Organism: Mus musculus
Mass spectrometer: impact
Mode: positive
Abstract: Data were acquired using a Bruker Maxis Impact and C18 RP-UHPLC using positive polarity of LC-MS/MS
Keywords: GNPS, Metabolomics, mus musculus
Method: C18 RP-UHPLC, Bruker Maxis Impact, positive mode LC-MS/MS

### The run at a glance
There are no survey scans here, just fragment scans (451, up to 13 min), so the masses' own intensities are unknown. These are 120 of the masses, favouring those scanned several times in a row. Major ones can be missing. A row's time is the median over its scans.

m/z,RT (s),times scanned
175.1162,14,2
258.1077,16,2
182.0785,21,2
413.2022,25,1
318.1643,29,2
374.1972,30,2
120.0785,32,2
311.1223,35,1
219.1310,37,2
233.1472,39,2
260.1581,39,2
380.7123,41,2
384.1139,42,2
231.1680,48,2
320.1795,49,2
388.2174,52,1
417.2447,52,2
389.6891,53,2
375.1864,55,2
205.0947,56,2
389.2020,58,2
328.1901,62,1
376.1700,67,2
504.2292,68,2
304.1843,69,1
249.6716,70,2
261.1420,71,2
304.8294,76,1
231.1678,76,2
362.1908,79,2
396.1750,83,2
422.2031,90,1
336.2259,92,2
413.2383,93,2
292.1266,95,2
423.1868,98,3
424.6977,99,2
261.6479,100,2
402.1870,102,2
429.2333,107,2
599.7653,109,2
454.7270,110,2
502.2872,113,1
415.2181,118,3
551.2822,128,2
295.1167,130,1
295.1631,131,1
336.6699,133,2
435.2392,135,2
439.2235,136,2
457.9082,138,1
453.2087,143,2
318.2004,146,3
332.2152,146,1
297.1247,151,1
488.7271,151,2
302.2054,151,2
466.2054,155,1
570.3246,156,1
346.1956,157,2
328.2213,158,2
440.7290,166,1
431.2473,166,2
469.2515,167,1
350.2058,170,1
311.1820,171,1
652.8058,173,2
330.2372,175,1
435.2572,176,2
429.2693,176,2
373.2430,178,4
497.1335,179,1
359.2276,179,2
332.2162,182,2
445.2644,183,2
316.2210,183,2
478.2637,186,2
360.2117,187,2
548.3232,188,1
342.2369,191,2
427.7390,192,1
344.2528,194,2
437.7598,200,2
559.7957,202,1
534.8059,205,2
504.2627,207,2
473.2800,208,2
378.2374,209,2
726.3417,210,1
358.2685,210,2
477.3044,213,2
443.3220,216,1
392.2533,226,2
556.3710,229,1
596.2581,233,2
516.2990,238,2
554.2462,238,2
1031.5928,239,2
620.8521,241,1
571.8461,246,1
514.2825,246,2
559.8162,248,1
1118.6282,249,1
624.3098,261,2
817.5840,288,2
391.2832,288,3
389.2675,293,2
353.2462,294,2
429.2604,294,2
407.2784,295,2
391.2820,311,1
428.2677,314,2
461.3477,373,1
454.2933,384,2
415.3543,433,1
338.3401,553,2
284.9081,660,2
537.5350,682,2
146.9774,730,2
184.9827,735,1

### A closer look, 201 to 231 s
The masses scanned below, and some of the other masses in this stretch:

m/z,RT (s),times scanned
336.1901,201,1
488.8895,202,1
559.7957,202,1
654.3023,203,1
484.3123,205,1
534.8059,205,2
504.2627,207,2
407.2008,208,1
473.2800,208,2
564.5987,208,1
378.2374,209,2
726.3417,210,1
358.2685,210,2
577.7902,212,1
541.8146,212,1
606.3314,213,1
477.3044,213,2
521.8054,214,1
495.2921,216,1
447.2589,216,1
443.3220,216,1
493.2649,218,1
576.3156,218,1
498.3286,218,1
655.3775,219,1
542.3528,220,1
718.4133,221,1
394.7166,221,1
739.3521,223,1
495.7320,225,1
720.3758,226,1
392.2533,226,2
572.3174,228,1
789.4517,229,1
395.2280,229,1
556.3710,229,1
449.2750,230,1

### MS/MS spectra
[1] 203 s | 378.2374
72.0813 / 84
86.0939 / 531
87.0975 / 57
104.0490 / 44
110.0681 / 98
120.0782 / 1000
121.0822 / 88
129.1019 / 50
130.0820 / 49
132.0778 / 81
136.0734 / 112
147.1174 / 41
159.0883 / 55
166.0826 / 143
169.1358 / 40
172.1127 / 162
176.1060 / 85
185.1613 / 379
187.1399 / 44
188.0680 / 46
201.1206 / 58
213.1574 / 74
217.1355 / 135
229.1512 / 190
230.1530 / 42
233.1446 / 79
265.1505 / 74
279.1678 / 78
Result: Tentatively Val-Ile-Phe, CCC(C)C(NC(=O)C(N)C(C)C)C(=O)NC(Cc1ccccc1)C(=O)O or a related isomer (C20H31N3O4, [M+H]+).

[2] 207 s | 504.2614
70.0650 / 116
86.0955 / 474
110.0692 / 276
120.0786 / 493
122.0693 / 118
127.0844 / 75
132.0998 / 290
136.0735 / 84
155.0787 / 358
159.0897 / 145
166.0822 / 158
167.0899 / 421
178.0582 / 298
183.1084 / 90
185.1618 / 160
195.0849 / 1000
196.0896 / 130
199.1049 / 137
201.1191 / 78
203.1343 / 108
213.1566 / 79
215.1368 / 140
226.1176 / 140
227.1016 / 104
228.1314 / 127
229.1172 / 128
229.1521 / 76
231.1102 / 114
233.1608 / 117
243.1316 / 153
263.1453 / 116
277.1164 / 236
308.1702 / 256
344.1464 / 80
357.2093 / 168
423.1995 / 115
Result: By mass alone: 86.0955 C5H12N+, 70.0650 C4H8N+.

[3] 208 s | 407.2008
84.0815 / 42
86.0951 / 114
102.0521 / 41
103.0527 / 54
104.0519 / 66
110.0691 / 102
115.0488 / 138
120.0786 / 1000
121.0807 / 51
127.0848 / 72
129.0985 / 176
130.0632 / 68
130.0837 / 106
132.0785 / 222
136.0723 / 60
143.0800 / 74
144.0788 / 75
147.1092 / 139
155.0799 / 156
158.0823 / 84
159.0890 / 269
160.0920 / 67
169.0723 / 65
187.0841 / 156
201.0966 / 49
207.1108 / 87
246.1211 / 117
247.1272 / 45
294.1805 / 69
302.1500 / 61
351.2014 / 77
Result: By mass alone: 86.0951 C5H12N+.

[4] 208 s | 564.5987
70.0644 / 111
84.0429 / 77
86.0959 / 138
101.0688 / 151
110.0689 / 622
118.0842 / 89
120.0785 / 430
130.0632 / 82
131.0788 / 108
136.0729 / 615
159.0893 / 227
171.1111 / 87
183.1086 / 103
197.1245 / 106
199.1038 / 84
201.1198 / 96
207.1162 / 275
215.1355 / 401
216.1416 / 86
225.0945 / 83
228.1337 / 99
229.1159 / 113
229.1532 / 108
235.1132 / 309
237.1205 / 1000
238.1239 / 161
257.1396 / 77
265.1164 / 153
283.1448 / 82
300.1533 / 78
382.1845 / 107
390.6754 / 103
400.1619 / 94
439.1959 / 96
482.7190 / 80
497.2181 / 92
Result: By mass alone: 131.0788 C5H11N2O2+, 118.0842 C5H12NO2+, 101.0688 C4H9N2O+, 86.0959 C5H12N+, 70.0644 C4H8N+.

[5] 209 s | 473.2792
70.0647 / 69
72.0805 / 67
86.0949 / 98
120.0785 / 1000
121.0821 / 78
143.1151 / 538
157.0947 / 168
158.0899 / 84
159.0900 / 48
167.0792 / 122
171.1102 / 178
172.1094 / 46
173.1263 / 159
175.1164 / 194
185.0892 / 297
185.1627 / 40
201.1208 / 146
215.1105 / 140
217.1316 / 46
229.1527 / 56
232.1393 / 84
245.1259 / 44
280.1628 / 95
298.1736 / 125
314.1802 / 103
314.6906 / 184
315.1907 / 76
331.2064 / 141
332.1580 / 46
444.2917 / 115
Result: C22H41N4O5S+; most likely C22H40N4O5S as [M+H]+. No structure assigned. This scan alone may not settle the call.
Fragment ions:
332.1580: C14H26N3O4S+
298.1736: C14H24N3O4+
280.1628: C14H22N3O3+
245.1259: C14H17N2O2+
229.1527: C11H21N2O3+
217.1316: C13H17N2O+
215.1105: C8H15N4O3+
185.1627: C10H21N2O+
185.0892: C8H13N2O3+
175.1164: C6H15N4O2+
173.1263: C8H17N2O2+
172.1094: C12H14N+
171.1102: C8H15N2O2+
167.0792: C8H11N2O2+
159.0900: C10H11N2+
158.0899: C6H12N3O2+
157.0947: C7H13N2O2+
143.1151: C7H15N2O+
86.0949: C5H12N+
72.0805: C4H10N+
70.0647: C4H8N+

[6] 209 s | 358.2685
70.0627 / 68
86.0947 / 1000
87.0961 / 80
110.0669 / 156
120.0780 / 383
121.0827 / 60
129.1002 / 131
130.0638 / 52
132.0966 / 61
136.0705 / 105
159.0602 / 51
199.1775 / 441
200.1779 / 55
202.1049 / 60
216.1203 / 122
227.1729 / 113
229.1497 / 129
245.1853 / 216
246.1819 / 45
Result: C18H36N3O4+; most likely C18H35N3O4 as [M+H]+. No structure assigned.
Possible structures for C18H35N3O4 [M+H]+ (probability):
13% Leu-leu-leu, CC(C)CC(N)C(=O)NC(CC(C)C)C(=O)NC(CC(C)C)C(=O)O
4% Leu-Leu-Ile, CCC(C)C(NC(=O)C(CC(C)C)NC(=O)C(N)CC(C)C)C(=O)O
3% Ile-Ile-Ile, CCC(C)C(N)C(=O)NC(C(=O)NC(C(=O)O)C(C)CC)C(C)CC
80% not listed
Fragment ions:
246.1819: C16H24NO+
227.1729: C12H23N2O2+
216.1203: C10H18NO4+
202.1049: C9H16NO4+
199.1775: C11H23N2O+
130.0638: C9H8N+
86.0947: C5H12N+

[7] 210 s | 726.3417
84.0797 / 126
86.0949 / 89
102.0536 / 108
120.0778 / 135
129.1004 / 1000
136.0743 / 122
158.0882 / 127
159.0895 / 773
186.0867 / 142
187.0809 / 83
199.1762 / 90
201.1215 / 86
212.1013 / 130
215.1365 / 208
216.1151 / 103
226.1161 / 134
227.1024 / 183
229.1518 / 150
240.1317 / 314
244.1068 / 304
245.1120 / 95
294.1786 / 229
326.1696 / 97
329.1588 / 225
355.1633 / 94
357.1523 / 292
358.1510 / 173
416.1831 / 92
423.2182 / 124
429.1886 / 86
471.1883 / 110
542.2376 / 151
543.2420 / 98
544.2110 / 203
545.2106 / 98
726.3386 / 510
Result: Best ion formula, uncertain: C33H49N7NaO10+. This ion alone may not settle the call.
Fragment ions:
726.3386: C33H49N7NaO10+ (precursor)
159.0895: C10H11N2+
158.0882: C4H13N3NaO2+
102.0536: C4H8NO2+
86.0949: C5H12N+
84.0797: C5H10N+

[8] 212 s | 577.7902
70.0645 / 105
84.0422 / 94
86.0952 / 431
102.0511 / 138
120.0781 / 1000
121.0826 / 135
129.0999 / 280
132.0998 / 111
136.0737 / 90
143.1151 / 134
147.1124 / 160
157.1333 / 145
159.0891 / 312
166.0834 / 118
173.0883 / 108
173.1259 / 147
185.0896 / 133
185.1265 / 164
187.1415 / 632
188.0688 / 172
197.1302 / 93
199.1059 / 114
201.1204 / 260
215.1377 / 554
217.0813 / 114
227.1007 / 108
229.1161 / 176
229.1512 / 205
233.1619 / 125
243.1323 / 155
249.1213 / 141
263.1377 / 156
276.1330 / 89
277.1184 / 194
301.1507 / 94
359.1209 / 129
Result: By mass alone: 157.1333 C8H17N2O+, 86.0952 C5H12N+, 70.0645 C4H8N+.

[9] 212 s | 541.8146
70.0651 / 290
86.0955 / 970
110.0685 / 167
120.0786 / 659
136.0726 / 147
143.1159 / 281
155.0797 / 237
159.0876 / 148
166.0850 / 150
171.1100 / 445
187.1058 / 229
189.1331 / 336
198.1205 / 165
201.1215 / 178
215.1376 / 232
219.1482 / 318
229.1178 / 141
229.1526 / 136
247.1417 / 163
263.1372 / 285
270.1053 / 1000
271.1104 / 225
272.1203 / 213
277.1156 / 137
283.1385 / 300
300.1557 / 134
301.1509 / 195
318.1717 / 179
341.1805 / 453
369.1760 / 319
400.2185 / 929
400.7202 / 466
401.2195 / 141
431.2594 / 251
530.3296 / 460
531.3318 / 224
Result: By mass alone: 86.0955 C5H12N+, 70.0651 C4H8N+.

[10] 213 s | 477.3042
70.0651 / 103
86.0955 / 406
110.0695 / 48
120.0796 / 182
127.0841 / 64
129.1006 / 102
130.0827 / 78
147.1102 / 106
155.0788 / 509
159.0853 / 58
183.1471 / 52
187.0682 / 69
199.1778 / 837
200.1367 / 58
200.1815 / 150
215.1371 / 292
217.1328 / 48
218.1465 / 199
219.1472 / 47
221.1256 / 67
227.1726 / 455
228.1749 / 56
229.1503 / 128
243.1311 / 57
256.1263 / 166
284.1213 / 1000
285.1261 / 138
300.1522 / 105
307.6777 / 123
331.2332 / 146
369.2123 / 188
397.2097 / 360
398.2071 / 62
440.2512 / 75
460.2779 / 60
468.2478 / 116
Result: By mass alone: 147.1102 C6H15N2O2+, 86.0955 C5H12N+, 70.0651 C4H8N+. Candidate ion formulas, none certain: C25H41N4O5+ 0.24.

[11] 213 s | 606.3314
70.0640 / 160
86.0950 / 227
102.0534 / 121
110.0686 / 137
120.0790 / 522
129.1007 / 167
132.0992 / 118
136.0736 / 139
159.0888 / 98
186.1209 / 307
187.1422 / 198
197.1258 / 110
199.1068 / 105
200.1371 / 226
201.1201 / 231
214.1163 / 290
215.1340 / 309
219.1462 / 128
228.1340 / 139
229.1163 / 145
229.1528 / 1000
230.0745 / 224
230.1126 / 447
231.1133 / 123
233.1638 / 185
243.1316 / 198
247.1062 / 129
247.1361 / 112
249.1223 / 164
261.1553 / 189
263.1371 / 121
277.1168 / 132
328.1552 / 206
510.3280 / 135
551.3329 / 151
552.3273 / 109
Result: By mass alone: 102.0534 C4H8NO2+, 86.0950 C5H12N+, 70.0640 C4H8N+.

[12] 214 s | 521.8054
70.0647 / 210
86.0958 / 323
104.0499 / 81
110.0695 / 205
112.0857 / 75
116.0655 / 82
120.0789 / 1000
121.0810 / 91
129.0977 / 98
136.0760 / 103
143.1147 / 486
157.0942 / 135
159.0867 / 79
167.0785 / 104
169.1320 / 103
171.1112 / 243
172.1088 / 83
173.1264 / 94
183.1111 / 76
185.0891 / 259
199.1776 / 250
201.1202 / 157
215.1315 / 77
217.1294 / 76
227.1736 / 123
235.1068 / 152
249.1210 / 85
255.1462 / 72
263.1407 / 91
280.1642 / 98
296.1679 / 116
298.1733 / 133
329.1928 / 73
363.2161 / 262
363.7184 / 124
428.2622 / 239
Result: By mass alone: 86.0958 C5H12N+, 70.0647 C4H8N+.

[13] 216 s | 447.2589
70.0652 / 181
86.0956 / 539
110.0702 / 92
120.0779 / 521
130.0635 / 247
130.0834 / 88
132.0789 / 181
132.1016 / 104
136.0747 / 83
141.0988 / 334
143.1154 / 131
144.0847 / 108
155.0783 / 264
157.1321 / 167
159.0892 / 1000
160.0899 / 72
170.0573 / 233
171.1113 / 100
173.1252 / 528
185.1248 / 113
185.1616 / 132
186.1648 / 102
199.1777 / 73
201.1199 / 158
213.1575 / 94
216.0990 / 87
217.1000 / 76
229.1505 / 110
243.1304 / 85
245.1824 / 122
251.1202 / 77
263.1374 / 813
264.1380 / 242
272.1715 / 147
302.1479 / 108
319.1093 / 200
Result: C23H35N4O5+; most likely C23H34N4O5 as [M+H]+. No structure assigned.
Fragment ions:
302.1479: C16H20N3O3+
272.1715: C16H22N3O+
263.1374: C14H19N2O3+
245.1824: C12H25N2O3+
243.1304: C11H19N2O4+
229.1505: C11H21N2O3+
217.1000: C17H13+
216.0990: C13H14NO2+
213.1575: C11H21N2O2+
199.1777: C11H23N2O+
185.1616: C10H21N2O+
173.1252: C8H17N2O2+
171.1113: C8H15N2O2+
159.0892: C10H11N2+
157.1321: C8H17N2O+
143.1154: C7H15N2O+
132.1016: C6H14NO2+
132.0789: C9H10N+
130.0635: C9H8N+
110.0702: C5H8N3+
86.0956: C5H12N+
70.0652: C4H8N+

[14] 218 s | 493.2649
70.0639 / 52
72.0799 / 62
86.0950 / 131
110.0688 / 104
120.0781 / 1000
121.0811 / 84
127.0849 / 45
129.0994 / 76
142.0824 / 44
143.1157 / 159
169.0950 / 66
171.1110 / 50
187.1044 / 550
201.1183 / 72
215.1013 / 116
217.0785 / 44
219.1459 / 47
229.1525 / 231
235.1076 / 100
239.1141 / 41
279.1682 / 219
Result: C24H37N4O7+; most likely C24H36N4O7 as [M+H]+. No structure assigned. Likely class: Polypeptides.
Possible structures for C24H36N4O7 [M+H]+ (probability):
7% CC(C)CC(NC(=O)C(Cc1ccccc1)NC(=O)C(NC(=O)C(N)CC(=O)O)C(C)C)C(=O)O (in silico)
3% CCC(C)C(NC(=O)C(Cc1ccccc1)NC(=O)C(NC(=O)C(N)CC(=O)O)C(C)C)C(=O)O (in silico)
90% not listed
Fragment ions:
279.1682: C15H23N2O3+
239.1141: C15H15N2O+
229.1525: C11H21N2O3+
219.1459: C13H19N2O+
217.0785: C8H13N2O5+
215.1013: C9H15N2O4+
187.1044: C8H15N2O3+
171.1110: C8H15N2O2+
169.0950: C8H13N2O2+
143.1157: C7H15N2O+
127.0849: C6H11N2O+
110.0688: C5H8N3+
86.0950: C5H12N+
72.0799: C4H10N+
70.0639: C4H8N+

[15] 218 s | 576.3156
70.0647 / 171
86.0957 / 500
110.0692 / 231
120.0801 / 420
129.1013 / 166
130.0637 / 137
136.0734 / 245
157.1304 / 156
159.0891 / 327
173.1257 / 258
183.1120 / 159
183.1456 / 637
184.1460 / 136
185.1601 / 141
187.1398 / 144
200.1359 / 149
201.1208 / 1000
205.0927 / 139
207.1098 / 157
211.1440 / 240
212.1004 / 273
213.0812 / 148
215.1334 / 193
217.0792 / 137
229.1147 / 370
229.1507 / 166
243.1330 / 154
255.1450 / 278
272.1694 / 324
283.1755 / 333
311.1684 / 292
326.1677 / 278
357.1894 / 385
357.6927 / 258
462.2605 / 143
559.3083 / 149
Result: By mass alone: 86.0957 C5H12N+, 70.0647 C4H8N+.

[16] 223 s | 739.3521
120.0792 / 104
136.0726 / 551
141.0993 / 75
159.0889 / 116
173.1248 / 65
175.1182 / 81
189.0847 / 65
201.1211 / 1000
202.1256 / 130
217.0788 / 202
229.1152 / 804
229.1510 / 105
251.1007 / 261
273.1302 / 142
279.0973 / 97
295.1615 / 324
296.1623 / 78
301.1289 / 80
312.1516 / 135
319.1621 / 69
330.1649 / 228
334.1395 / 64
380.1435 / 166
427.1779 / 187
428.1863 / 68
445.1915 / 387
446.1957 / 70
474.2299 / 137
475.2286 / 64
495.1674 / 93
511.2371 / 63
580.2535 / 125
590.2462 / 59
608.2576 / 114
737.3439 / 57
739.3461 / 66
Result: C33H51N6O13+; most likely C33H50N6O13 as [M+H]+. No structure assigned. Likely class: Polypeptides.
Fragment ions:
608.2576: C32H38N3O9+
229.1152: C10H17N2O4+
217.0788: C8H13N2O5+
175.1182: C6H15N4O2+
159.0889: C10H11N2+

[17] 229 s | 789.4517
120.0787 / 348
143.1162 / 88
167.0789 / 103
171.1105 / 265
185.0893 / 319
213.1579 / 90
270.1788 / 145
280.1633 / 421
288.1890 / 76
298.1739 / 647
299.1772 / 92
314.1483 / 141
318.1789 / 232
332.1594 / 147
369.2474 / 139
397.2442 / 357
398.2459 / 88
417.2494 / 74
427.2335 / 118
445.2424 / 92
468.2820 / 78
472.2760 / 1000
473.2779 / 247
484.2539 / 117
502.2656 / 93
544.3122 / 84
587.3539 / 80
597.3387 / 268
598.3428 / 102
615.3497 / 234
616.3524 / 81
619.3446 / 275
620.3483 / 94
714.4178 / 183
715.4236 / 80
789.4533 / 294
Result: C38H61N8O10+; most likely C38H60N8O10 as [M+H]+. No structure assigned. Likely class: Polypeptides.
Fragment ions:
714.4178: C36H56N7O8+ (C2H5NO2 lost)
318.1789: C17H24N3O3+
280.1633: C14H22N3O3+
270.1788: C13H24N3O3+
213.1579: C11H21N2O2+
171.1105: C8H15N2O2+
143.1162: C7H15N2O+

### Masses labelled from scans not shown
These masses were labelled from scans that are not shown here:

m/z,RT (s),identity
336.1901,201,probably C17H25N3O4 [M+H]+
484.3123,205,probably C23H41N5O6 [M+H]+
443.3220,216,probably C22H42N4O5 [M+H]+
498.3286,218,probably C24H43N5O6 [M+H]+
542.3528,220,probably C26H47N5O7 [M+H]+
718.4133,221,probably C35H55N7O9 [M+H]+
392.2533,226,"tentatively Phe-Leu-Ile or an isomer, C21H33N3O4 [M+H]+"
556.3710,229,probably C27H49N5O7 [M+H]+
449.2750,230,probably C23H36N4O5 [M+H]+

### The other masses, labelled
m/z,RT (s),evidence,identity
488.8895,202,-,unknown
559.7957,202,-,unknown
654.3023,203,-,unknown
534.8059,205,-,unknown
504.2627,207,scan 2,unknown
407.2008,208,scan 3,unknown
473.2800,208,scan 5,probably C22H40N4O5S [M+H]+
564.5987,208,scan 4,unknown
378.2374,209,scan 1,"tentatively Val-Ile-Phe or an isomer, C20H31N3O4 [M+H]+"
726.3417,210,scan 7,tentatively C33H49N7NaO10+
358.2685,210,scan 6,probably C18H35N3O4 [M+H]+
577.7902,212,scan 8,unknown
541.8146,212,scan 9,unknown
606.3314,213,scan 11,unknown
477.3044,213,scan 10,unknown
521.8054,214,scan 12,unknown
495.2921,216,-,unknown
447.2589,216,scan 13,probably C23H34N4O5 [M+H]+
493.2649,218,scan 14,probably C24H36N4O7 [M+H]+
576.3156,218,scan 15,unknown
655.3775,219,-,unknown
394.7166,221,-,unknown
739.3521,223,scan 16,probably C33H50N6O13 [M+H]+
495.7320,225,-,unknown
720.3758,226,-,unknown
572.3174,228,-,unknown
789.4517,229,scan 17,probably C38H60N8O10 [M+H]+
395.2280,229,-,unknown